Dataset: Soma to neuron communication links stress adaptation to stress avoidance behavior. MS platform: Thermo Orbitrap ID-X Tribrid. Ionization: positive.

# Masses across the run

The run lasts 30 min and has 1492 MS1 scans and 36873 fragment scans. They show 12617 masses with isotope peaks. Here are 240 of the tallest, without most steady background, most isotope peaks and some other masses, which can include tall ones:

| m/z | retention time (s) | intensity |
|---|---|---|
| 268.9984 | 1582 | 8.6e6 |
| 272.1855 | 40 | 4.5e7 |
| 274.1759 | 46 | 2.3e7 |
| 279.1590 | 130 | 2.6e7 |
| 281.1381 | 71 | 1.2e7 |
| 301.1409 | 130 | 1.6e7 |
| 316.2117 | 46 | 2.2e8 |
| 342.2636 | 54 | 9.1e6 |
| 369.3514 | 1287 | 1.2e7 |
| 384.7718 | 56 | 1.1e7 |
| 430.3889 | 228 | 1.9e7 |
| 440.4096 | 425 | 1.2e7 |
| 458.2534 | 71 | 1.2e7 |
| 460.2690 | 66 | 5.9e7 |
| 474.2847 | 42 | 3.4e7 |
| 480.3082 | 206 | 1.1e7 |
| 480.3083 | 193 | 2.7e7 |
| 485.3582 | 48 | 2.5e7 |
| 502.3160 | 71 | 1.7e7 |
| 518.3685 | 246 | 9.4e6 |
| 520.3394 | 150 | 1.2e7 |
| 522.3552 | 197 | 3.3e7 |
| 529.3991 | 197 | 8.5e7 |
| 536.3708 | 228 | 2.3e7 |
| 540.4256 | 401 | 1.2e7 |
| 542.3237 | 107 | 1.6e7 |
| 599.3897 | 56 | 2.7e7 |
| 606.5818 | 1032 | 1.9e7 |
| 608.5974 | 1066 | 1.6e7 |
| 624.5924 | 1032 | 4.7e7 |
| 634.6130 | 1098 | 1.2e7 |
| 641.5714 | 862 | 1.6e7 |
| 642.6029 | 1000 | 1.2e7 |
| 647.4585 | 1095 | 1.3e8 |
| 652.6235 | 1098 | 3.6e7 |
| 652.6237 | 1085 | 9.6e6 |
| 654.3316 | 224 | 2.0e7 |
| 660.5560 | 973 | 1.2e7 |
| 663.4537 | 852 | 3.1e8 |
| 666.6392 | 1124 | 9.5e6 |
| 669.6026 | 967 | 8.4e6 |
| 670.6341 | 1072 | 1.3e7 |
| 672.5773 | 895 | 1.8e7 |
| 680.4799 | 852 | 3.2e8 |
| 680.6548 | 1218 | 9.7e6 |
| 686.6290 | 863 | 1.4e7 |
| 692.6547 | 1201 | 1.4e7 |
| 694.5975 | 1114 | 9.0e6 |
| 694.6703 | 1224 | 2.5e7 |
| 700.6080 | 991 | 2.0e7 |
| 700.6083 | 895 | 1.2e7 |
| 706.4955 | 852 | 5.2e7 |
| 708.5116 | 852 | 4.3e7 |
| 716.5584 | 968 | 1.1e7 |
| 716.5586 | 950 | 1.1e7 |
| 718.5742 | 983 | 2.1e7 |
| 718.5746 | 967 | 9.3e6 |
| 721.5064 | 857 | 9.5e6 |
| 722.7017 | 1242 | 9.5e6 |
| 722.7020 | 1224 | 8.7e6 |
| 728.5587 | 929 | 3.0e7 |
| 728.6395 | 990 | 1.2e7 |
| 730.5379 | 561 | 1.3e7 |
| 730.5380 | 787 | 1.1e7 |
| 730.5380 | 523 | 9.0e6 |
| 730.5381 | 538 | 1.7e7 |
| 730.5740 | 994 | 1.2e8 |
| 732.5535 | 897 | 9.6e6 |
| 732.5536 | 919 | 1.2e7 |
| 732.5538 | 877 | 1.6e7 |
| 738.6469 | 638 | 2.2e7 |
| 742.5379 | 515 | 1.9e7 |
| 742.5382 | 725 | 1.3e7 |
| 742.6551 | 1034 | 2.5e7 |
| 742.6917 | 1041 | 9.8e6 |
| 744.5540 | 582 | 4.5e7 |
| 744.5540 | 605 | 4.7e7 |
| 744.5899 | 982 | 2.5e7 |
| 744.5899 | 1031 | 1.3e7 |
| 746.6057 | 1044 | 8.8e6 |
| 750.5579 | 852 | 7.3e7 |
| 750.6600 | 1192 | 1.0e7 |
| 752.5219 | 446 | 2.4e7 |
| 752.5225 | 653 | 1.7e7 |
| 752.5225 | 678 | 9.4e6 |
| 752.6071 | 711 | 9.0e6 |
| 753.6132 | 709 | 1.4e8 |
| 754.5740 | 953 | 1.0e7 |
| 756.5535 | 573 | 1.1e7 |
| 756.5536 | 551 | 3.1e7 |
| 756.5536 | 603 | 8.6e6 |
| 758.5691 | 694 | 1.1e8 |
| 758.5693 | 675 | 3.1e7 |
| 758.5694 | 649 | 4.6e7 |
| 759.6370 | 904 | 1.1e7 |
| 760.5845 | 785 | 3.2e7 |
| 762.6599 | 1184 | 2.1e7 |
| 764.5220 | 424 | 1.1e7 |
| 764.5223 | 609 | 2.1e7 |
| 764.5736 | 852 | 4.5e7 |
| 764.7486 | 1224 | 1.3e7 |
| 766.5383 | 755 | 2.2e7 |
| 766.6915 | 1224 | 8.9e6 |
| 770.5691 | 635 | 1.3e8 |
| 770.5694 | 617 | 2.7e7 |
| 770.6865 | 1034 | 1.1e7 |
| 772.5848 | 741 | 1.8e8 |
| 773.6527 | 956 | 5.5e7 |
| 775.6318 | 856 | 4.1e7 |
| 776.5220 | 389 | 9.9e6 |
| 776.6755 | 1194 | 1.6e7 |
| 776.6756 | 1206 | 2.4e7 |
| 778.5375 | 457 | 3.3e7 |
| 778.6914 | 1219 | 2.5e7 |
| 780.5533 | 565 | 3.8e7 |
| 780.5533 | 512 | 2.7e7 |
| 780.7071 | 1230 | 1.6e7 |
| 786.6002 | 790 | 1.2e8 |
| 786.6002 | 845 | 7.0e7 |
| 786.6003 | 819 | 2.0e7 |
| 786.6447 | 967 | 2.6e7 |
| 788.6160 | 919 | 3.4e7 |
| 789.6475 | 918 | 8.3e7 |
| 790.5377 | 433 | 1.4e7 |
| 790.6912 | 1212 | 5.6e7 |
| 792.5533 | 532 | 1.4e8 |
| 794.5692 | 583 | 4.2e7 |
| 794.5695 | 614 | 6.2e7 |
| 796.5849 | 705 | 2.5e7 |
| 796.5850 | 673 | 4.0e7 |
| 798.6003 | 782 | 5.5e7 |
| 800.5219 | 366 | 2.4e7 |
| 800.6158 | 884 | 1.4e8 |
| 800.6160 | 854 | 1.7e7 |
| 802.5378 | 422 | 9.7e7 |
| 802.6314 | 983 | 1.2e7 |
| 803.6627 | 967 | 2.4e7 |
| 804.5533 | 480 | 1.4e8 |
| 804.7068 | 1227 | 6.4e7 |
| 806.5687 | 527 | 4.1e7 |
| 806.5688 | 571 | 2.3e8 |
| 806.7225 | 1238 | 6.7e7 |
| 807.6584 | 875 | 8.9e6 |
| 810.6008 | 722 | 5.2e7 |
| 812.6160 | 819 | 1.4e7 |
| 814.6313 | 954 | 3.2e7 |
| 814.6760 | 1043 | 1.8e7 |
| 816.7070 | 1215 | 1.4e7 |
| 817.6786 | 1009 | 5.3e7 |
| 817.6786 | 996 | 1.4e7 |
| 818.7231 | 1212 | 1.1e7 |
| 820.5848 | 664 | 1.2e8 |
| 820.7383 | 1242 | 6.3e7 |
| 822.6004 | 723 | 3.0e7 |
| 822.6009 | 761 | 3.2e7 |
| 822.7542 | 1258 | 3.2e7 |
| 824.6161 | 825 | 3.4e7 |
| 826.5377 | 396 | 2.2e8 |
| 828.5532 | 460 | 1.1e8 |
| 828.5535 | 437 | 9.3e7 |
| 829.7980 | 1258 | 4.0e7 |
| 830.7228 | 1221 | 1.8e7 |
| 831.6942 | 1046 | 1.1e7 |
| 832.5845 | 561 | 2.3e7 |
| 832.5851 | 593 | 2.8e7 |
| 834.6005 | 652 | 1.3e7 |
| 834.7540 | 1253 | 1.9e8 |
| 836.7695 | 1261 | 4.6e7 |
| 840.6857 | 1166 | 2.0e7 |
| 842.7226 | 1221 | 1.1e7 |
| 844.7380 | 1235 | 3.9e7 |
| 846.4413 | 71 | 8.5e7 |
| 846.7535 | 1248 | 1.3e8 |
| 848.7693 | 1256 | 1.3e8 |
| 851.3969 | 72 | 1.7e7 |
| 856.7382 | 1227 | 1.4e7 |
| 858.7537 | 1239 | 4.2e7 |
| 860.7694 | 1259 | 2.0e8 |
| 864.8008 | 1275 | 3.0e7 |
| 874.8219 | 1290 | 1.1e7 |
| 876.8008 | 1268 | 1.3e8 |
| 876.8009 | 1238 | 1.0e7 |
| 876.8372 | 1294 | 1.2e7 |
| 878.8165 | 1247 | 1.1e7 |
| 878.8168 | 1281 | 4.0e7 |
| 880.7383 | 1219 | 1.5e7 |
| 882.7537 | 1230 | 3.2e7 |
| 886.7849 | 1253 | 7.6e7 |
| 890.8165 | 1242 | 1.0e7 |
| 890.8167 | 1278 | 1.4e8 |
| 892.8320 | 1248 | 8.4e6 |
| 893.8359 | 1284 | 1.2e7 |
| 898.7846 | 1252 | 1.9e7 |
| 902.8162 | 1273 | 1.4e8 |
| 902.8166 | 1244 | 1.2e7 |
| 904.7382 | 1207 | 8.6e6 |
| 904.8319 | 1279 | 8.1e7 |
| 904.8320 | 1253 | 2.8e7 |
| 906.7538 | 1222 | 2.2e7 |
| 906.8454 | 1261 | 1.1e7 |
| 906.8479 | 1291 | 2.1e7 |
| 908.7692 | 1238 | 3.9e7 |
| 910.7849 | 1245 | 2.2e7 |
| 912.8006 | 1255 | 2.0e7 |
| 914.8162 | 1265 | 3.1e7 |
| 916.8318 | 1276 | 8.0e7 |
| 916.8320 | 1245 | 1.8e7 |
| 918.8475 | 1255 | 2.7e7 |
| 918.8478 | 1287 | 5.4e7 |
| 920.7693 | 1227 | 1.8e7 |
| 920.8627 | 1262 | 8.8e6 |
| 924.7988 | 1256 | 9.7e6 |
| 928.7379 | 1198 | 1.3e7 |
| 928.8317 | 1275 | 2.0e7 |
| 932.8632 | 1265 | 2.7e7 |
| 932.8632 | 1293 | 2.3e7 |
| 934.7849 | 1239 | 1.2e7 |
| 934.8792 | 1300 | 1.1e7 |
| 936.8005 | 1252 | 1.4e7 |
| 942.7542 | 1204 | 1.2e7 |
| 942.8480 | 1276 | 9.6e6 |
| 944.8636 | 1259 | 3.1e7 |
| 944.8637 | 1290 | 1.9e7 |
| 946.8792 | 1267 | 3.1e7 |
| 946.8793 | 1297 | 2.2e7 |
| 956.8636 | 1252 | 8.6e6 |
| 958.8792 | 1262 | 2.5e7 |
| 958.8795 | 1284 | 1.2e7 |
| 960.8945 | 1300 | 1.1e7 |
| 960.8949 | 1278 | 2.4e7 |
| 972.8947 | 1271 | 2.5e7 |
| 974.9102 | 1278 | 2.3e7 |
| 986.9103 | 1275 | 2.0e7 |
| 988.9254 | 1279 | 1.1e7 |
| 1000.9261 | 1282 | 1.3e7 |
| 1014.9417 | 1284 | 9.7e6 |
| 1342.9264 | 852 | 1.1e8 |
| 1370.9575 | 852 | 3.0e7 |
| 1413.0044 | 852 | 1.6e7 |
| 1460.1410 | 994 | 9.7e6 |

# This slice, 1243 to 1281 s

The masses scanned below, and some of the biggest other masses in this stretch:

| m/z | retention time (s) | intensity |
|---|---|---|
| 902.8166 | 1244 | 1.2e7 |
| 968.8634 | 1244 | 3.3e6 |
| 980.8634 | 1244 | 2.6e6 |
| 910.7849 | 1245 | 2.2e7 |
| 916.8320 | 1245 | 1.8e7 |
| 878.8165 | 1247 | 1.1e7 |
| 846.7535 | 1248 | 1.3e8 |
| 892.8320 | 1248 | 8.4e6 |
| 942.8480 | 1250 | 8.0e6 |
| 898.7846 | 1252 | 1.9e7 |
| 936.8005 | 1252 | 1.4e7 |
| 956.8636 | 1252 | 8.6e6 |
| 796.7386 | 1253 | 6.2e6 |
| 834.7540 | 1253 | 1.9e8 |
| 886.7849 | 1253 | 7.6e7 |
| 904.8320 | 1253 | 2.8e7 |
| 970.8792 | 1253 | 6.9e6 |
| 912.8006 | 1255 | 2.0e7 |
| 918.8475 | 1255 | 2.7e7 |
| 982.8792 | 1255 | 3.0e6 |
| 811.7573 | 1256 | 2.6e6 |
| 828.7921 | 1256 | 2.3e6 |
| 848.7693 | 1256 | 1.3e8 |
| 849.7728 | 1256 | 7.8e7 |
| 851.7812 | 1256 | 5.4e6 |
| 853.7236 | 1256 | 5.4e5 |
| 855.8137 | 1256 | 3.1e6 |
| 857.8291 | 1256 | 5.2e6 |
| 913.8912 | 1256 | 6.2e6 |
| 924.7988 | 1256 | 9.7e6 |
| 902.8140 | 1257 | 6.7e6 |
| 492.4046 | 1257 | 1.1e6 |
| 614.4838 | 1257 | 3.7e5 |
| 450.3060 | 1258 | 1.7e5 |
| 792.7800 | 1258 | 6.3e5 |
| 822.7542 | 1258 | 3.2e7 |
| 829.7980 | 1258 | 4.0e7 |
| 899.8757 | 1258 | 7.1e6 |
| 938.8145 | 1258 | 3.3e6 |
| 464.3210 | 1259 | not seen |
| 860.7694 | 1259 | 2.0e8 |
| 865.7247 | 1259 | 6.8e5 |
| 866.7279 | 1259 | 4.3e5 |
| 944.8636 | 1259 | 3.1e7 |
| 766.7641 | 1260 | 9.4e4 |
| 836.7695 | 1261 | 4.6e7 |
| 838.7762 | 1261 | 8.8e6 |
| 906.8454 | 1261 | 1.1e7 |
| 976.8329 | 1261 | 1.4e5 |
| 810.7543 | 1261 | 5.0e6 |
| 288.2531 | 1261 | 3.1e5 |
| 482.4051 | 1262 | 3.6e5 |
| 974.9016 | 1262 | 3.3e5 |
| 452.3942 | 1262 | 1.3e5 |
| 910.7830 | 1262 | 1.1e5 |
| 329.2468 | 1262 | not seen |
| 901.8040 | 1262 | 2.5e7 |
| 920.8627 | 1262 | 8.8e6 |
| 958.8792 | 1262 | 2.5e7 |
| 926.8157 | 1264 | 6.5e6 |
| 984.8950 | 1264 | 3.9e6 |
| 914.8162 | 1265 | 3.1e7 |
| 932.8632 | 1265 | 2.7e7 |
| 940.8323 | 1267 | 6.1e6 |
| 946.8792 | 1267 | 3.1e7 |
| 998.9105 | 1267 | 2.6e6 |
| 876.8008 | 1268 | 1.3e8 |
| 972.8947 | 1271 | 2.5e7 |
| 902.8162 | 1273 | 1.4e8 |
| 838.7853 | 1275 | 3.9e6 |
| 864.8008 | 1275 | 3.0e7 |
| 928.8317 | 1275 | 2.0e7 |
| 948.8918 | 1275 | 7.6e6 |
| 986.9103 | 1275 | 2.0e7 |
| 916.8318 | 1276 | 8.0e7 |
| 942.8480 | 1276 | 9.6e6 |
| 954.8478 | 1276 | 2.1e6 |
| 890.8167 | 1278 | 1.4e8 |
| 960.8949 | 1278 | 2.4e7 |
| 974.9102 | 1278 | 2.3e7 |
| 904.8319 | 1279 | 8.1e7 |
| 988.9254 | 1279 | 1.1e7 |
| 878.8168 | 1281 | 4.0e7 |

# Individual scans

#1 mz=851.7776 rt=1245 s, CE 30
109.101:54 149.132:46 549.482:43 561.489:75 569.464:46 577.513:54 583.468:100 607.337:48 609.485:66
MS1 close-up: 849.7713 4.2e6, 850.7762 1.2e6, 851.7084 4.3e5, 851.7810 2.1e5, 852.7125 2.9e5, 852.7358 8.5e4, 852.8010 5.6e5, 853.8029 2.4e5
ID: Best ion formula, uncertain: C52H103N2O6+. This ion alone may not settle the call. (p = 0.80) The spectrum may be mixed.
Annotated peaks: 109.101 C8H13+; 149.132 C11H17+; 549.482 C30H65N2O6+; 577.513 C32H69N2O6+; 583.468 C33H63N2O6+

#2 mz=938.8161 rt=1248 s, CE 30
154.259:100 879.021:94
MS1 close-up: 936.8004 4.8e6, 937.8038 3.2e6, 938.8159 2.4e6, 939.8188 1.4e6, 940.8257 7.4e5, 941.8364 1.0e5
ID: Best ion formula, uncertain: C60H108NO6+. This scan alone may not settle the call. Much of the strong signal is not assigned to this ion.

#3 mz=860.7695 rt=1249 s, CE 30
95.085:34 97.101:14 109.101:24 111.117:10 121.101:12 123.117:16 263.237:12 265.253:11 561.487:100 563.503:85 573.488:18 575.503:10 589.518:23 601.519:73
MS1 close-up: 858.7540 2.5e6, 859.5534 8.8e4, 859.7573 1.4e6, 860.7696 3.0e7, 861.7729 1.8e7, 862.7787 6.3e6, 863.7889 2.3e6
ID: [M+NH4]+ of TG 51:3, C54H98O6 (rule-based lipid annotation).
Annotated peaks: 95.085 C7H11+; 97.101 C7H13+; 109.101 C8H13+; 111.117 C8H15+; 121.101 C9H13+; 123.117 C9H15+; 263.237 C18H31O+; 265.253 C18H33O+; 561.487 C36H65O4+; 563.503 C36H67O4+; 573.488 C37H65O4+; 575.503 C37H67O4+; 589.518 C38H69O4+; 601.519 C39H69O4+

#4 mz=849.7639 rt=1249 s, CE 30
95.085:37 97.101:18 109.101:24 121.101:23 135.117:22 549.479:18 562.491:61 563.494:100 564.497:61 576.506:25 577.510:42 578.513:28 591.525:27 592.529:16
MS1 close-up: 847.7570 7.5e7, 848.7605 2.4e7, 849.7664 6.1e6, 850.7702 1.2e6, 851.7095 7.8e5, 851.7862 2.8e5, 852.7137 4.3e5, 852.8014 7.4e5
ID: Composition C52H101N2O6+; not identified further. This ion alone may not settle the call. (p = 0.94).
Annotated peaks: 95.085 C7H11+; 97.101 C7H13+; 109.101 C8H13+; 121.101 C9H13+; 135.117 C10H15+; 564.497 C35H66NO4+; 578.513 C36H68NO4+; 592.529 C37H70NO4+

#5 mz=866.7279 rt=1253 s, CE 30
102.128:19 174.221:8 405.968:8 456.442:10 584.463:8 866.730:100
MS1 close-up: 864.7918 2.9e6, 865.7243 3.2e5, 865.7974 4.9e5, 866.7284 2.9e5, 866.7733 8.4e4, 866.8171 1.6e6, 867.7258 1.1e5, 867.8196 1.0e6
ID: Best ion formula, uncertain: C54H98NaO6+. The selected precursor is its M+1 isotope peak. The spectrum may be mixed.

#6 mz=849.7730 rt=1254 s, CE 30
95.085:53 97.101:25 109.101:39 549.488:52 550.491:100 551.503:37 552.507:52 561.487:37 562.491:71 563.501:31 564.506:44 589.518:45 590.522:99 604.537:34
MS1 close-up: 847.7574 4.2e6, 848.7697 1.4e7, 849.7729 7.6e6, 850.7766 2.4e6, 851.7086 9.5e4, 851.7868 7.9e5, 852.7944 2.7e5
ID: Composition C53H102NO6+; not identified further. (p = 0.98) Class: Glycerolipids. The selected precursor is its M+1 isotope peak.

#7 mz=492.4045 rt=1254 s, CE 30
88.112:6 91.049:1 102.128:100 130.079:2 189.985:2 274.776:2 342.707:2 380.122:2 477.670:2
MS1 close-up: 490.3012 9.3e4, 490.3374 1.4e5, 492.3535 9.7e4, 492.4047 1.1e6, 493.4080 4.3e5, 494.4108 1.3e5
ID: Best ion formula, uncertain: C30H54NO4+. (p = 0.73).
Annotated peaks: 88.112 C5H14N+; 102.128 C6H16N+

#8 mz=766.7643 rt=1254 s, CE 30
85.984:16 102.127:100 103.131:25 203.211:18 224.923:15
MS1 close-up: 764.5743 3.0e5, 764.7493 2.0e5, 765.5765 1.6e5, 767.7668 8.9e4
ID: Best ion formula, uncertain: C49H100NO4+. (p = 0.82)

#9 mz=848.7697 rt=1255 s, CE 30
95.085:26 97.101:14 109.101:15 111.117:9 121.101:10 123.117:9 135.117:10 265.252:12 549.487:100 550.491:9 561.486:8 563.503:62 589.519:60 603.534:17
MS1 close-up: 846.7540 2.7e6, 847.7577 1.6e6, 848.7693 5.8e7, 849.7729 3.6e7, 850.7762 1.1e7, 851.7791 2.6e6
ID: triacylglycerol; TG 50:2; C53H98O6; [M+NH4]+. Only the total of carbons and double bonds is known.
Annotated peaks: 95.085 C7H11+; 97.101 C7H13+; 109.101 C8H13+; 111.117 C8H15+; 121.101 C9H13+; 123.117 C9H15+; 135.117 C10H15+; 265.252 C18H33O+; 549.487 C35H65O4+; 561.486 C36H65O4+; 563.503 C36H67O4+; 589.519 C38H69O4+; 603.534 C39H71O4+

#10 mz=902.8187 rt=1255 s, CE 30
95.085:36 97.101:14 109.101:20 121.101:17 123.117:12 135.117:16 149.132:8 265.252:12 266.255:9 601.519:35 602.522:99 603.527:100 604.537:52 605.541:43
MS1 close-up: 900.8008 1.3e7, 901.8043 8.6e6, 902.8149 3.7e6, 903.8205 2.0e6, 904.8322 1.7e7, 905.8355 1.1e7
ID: Composition C57H108NO6+; not identified further.

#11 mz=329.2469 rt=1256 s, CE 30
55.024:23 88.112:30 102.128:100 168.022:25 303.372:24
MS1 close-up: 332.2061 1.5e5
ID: Small ions: 102.128 C6H16N+, 88.112 C5H14N+. No formula scored well. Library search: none.

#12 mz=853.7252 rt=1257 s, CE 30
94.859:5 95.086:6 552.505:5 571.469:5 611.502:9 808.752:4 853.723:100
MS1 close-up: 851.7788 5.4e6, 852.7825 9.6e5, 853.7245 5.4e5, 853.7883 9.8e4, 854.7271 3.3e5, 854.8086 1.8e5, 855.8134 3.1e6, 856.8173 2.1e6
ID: Elutes with scan 9, and the two masses fit one molecule, C53H98O6, as [M+NH4]+ there and [M+Na]+ here. The ion is then C53H98NaO6+.

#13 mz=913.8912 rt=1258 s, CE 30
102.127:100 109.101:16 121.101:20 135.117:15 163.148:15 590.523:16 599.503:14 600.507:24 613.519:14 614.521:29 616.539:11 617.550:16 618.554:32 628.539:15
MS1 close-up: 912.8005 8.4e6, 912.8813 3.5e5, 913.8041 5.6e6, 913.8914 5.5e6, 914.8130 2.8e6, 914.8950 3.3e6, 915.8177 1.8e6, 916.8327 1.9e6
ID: Small ions: 163.148 C12H19+, 135.117 C10H15+, 121.101 C9H13+, 109.101 C8H13+, 102.127 C6H16N+. No formula scored well. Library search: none. The spectrum may be mixed.

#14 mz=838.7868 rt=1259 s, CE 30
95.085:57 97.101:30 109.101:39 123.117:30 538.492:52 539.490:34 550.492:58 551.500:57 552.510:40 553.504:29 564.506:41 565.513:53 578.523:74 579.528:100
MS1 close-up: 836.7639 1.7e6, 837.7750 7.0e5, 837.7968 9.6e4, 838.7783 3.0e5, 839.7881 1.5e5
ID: Composition C52H104NO6+; not identified further.

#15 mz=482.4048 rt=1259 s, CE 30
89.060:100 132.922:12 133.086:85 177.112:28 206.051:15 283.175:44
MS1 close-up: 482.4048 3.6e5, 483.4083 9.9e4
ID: Likely formula C25H52O7 ([M+NH4]+, ion C25H56NO7+). (p = 0.93).
Annotated peaks: 283.175 C12H27O7+
Structure candidates for C25H52O7 [M+NH4]+, most likely first: CCCCCCCCCCCCCOCCOCCOCCOCCOCCOCCO, p=0.28; CCCCCCCCCCCC(C)OCCOCCOCCOCCOCCOCCO (in silico), p=0.06; something else, p=0.66

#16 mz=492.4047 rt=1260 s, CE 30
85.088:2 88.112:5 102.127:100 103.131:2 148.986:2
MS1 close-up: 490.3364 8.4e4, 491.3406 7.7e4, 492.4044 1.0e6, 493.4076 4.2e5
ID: Best ion formula, uncertain: C30H54NO4+. This scan alone may not settle the call. (p = 0.78).
Annotated peaks: 88.112 C5H14N+; 102.127 C6H16N+

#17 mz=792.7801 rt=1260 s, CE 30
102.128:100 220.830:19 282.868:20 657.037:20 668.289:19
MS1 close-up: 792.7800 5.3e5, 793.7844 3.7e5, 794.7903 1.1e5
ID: Best ion formula, uncertain: C51H102NO4+. (p = 0.51)

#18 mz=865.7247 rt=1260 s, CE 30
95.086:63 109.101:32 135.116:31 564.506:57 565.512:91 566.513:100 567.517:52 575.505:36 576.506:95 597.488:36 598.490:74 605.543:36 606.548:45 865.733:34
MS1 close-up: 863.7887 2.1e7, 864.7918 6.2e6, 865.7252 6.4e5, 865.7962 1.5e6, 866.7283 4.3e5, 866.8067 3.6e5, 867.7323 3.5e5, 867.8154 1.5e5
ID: Comes out with scan 3, and together they fit one molecule, C54H98O6, as [M+NH4]+ there and [M+Na]+ here. That would make the ion C54H98NaO6+.

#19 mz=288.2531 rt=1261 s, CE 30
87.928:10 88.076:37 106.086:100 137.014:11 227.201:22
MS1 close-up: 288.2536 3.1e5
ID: [M+H]+ of C16H33NO3: Lauryl diethanolamide, CCCCCCCCCCCC(=O)N(CCO)CCO, or an isomer much like it. (p = 0.98). Class: Fatty Acyls.
Annotated peaks: 88.076 C4H10NO+; 106.086 C4H12NO2+; 227.201 C14H27O2+
Structure candidates for C16H33NO3 [M+H]+, most likely first: Lauryl diethanolamide, CCCCCCCCCCCC(=O)N(CCO)CCO, p=0.16; something else, p=0.84

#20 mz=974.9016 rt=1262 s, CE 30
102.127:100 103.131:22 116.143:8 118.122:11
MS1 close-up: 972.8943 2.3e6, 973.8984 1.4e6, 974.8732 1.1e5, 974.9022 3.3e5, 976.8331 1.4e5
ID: Best ion formula, uncertain: C62H118NO6+. The selected precursor is its M+2 isotope peak. (p = 0.62)

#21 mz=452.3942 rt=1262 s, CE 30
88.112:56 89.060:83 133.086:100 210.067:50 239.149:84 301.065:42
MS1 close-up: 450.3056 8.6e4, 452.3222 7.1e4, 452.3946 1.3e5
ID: Best ion formula, uncertain: C24H54NO6+. (p = 0.80). Class: Organooxygen compounds.
Annotated peaks: 239.149 C10H23O6+

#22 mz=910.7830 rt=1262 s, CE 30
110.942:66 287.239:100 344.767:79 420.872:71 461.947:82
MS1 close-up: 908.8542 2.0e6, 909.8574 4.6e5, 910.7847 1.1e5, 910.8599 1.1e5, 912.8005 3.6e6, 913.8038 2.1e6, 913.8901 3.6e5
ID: Best ion formula, uncertain: C58H104NO6+. This scan alone may not settle the call. Much of the strong signal is not assigned to this ion. The spectrum may be mixed.

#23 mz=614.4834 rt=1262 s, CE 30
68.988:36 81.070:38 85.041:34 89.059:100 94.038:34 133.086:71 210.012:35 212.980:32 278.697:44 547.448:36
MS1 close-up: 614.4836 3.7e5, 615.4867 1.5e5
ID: Best ion formula, uncertain: C31H68NO10+.

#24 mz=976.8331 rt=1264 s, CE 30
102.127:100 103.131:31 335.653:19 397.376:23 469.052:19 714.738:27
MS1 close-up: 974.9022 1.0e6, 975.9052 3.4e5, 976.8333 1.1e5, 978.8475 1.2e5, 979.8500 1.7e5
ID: Best ion formula, uncertain: C61H111NNaO6+. This ion alone may not settle the call.

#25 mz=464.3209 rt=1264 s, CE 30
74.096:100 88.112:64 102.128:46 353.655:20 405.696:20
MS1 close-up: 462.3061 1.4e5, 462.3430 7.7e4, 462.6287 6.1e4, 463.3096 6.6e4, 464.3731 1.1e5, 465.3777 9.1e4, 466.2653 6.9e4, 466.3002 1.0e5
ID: Small ions: 102.128 C6H16N+, 88.112 C5H14N+, 74.096 C4H12N+. Ranked ion formulas (unconfirmed): C23H46NO8+ 0.22. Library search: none.

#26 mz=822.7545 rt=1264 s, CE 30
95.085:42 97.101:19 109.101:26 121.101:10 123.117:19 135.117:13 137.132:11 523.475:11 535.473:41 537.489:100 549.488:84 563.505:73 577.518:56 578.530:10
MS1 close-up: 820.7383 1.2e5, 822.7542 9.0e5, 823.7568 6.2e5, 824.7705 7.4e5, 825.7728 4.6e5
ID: triacylglycerol; TG 48:1; C51H96O6; [M+NH4]+.
Annotated peaks: 95.085 C7H11+; 97.101 C7H13+; 109.101 C8H13+; 121.101 C9H13+; 123.117 C9H15+; 135.117 C10H15+; 137.132 C10H17+; 549.488 C35H65O4+; 577.518 C37H69O4+

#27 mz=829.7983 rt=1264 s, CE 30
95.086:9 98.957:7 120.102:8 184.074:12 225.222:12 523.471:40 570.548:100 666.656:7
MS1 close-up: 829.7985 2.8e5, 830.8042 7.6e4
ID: Small ions: 120.102 C5H14NO2+, 95.086 C7H11+. No formula scored well. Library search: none.

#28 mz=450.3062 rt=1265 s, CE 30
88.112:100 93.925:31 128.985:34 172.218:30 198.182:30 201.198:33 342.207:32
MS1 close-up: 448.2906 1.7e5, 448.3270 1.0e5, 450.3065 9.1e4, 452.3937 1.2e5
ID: Best ion formula, uncertain: C22H44NO8+. This ion alone may not settle the call. Much of the strong signal is not assigned to this ion.

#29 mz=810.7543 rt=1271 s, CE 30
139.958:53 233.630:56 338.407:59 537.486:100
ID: Likely formula C50H96O6 ([M+NH4]+, ion C50H100NO6+). Much of the strong signal is not assigned to this ion.

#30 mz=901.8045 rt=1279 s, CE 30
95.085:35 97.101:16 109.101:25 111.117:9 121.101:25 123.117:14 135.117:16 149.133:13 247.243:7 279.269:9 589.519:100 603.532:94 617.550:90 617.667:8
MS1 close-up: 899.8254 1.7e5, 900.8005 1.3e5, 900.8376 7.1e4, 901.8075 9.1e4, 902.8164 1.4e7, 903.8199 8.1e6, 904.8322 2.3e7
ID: Best ion formula, uncertain: C57H106NO6+.

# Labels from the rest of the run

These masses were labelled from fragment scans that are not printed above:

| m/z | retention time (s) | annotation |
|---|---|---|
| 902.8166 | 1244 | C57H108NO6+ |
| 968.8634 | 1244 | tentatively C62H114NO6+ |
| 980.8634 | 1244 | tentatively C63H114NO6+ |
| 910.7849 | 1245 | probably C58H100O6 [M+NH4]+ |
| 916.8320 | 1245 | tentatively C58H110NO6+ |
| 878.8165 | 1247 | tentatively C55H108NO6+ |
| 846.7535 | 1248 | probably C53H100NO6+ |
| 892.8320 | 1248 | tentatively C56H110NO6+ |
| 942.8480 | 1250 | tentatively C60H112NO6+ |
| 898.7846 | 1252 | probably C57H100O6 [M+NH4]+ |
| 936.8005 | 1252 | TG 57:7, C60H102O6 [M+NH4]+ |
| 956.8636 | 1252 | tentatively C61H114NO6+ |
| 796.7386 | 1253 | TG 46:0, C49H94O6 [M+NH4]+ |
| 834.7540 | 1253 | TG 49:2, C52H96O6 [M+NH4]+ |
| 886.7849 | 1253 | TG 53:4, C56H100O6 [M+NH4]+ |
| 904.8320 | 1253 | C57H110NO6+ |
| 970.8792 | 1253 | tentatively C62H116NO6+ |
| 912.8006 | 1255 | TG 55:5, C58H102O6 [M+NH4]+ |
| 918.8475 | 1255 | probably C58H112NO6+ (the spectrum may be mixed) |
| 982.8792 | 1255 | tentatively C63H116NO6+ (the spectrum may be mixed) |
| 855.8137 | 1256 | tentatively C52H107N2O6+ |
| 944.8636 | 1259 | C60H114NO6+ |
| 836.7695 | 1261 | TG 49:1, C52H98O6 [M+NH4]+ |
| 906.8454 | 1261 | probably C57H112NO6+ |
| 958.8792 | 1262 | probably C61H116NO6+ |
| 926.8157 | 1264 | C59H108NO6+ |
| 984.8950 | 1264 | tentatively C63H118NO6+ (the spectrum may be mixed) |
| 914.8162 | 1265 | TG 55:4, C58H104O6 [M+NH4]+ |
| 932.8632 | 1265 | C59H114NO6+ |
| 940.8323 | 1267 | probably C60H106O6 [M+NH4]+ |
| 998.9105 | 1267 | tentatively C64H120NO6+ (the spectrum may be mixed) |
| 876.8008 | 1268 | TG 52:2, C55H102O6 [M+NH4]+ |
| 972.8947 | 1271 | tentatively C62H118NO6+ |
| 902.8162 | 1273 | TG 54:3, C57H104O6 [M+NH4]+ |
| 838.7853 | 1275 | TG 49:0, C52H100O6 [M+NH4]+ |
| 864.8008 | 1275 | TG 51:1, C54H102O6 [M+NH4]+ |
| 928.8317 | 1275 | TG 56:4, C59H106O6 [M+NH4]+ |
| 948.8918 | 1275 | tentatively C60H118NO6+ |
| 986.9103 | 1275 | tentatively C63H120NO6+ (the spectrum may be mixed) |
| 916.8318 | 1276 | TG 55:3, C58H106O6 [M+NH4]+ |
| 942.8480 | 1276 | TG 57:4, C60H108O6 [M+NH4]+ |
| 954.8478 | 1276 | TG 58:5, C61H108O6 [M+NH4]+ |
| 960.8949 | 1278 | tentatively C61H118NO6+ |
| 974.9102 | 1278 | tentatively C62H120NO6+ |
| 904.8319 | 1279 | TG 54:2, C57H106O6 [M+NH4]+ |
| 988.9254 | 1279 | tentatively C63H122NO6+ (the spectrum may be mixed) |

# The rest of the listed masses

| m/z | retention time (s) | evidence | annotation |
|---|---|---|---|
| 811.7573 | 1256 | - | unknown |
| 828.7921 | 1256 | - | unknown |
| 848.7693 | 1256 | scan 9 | TG 50:2, C53H98O6 [M+NH4]+ |
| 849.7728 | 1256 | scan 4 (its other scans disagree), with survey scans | probably an isotope peak of 848.7693, and not the ion that its scan alone suggests |
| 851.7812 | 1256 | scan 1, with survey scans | probably an isotope peak of 848.7693, and not the ion that its scan alone suggests |
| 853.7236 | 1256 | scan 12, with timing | probably [M+Na]+ of the molecule that gives 848.7693 (TG 50:2) |
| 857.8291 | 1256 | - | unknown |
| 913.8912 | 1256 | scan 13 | unknown |
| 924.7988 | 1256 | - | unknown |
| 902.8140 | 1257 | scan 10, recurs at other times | probably C57H108NO6+ (perhaps background, or a peak's tail) |
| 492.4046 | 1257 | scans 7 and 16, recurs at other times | tentatively C30H54NO4+ (perhaps background, or a peak's tail) |
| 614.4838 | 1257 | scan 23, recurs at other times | tentatively C31H68NO10+ (perhaps background, or a peak's tail) |
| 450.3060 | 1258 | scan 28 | tentatively C22H44NO8+ (the spectrum may be mixed) |
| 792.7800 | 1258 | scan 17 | tentatively C51H102NO4+ |
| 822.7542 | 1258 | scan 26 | TG 48:1, C51H96O6 [M+NH4]+ |
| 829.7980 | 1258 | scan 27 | unknown |
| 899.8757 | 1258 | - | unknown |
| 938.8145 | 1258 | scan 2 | tentatively C60H108NO6+ (the spectrum may be mixed) |
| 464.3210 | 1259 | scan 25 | unknown |
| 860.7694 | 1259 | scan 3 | TG 51:3, C54H98O6 [M+NH4]+ |
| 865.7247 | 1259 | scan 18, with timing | probably [M+Na]+ of the molecule that gives 860.7694 (TG 51:3) |
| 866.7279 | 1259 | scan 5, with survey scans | probably an isotope peak of 865.7247 |
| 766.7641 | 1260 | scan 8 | tentatively C49H100NO4+ |
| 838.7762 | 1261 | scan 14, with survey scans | probably an isotope peak of 836.7695, and not the ion that its scan alone suggests |
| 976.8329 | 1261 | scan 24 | tentatively C61H111NNaO6+ |
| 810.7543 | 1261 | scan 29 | probably C50H96O6 [M+NH4]+ (the spectrum may be mixed) |
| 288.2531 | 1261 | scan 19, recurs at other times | Lauryl diethanolamide or an isomer, C16H33NO3 [M+H]+, usually a lab contaminant (perhaps background, or a peak's tail) |
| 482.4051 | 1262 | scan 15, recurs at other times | probably C25H52O7 [M+NH4]+ (perhaps background, or a peak's tail) |
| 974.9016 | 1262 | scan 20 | perhaps an isotope peak of C62H118NO6+ |
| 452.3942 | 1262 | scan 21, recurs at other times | tentatively C24H54NO6+ (perhaps background, or a peak's tail) |
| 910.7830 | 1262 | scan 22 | tentatively C58H104NO6+ (the spectrum may be mixed) |
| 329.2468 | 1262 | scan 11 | unknown |
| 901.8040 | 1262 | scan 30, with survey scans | probably an isotope peak of 900.8006 |
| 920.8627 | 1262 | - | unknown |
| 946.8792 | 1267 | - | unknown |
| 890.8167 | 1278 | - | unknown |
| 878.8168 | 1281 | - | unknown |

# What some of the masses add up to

- At 1256 s, 2 masses probably come from one molecule, TG 50:2 (C53H98O6): 848.7693 [M+NH4]+ and 853.7236 [M+Na]+.
- At 1259 s, 2 masses probably come from one molecule, TG 51:3 (C54H98O6): 860.7694 [M+NH4]+ and 865.7247 [M+Na]+.